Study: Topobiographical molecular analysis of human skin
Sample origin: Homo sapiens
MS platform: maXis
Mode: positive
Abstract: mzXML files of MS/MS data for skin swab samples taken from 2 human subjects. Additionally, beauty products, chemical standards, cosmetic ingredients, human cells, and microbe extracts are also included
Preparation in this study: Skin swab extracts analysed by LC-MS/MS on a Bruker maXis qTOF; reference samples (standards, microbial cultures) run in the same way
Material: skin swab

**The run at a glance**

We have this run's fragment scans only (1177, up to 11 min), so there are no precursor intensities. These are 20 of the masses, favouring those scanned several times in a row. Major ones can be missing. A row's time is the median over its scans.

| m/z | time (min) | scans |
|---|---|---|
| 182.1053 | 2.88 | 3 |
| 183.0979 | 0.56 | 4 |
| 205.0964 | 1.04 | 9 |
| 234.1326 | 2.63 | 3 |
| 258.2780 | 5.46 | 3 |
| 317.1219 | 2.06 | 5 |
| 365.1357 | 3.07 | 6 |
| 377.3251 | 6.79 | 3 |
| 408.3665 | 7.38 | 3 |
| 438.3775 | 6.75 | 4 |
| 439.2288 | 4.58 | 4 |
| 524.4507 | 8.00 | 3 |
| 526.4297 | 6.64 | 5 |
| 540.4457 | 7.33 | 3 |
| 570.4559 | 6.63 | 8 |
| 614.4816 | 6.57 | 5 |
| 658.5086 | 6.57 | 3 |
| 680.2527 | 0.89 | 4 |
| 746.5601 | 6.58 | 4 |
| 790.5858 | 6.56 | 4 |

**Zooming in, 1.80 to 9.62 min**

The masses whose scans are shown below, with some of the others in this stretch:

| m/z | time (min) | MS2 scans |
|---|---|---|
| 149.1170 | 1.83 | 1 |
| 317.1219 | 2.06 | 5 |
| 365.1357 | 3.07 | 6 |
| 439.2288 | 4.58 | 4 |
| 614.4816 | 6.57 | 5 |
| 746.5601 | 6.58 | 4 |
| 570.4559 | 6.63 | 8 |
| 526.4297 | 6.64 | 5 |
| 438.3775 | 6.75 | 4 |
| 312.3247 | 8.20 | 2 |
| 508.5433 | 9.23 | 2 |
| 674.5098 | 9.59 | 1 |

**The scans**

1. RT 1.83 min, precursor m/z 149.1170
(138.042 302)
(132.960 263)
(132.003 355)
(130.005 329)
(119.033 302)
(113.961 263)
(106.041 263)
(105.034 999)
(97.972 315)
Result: Tentative composition C7H17O3+.

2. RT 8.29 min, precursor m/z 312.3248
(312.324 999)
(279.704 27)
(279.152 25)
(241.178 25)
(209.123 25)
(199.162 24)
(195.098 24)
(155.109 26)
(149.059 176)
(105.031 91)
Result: Tentative composition C20H42NO+. The call may need more than this one scan.

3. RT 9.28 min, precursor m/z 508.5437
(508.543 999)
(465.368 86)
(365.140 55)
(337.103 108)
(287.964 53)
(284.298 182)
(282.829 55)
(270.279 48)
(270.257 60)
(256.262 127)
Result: Tentative composition C34H70NO+.

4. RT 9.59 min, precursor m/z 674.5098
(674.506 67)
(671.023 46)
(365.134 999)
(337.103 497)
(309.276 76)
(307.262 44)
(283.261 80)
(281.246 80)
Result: Tentative composition C39H73KNO5+. This ion alone may not settle the call.

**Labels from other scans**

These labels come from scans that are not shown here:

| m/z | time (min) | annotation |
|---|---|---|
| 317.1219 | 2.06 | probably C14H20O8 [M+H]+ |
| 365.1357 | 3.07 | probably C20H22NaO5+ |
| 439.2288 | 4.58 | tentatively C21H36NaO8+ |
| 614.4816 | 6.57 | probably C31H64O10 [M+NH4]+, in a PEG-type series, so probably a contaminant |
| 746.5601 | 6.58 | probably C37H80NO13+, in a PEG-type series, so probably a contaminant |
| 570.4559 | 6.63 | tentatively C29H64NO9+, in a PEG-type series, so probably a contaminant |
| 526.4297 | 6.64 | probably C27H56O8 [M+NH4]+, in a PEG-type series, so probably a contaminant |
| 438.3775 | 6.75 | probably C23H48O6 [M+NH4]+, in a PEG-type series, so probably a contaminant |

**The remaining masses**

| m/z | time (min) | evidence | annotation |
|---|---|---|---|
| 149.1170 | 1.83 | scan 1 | tentatively C7H17O3+ |
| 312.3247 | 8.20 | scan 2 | tentatively C20H42NO+ |
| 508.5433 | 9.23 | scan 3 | tentatively C34H70NO+ |
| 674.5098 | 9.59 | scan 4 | tentatively C39H73KNO5+ |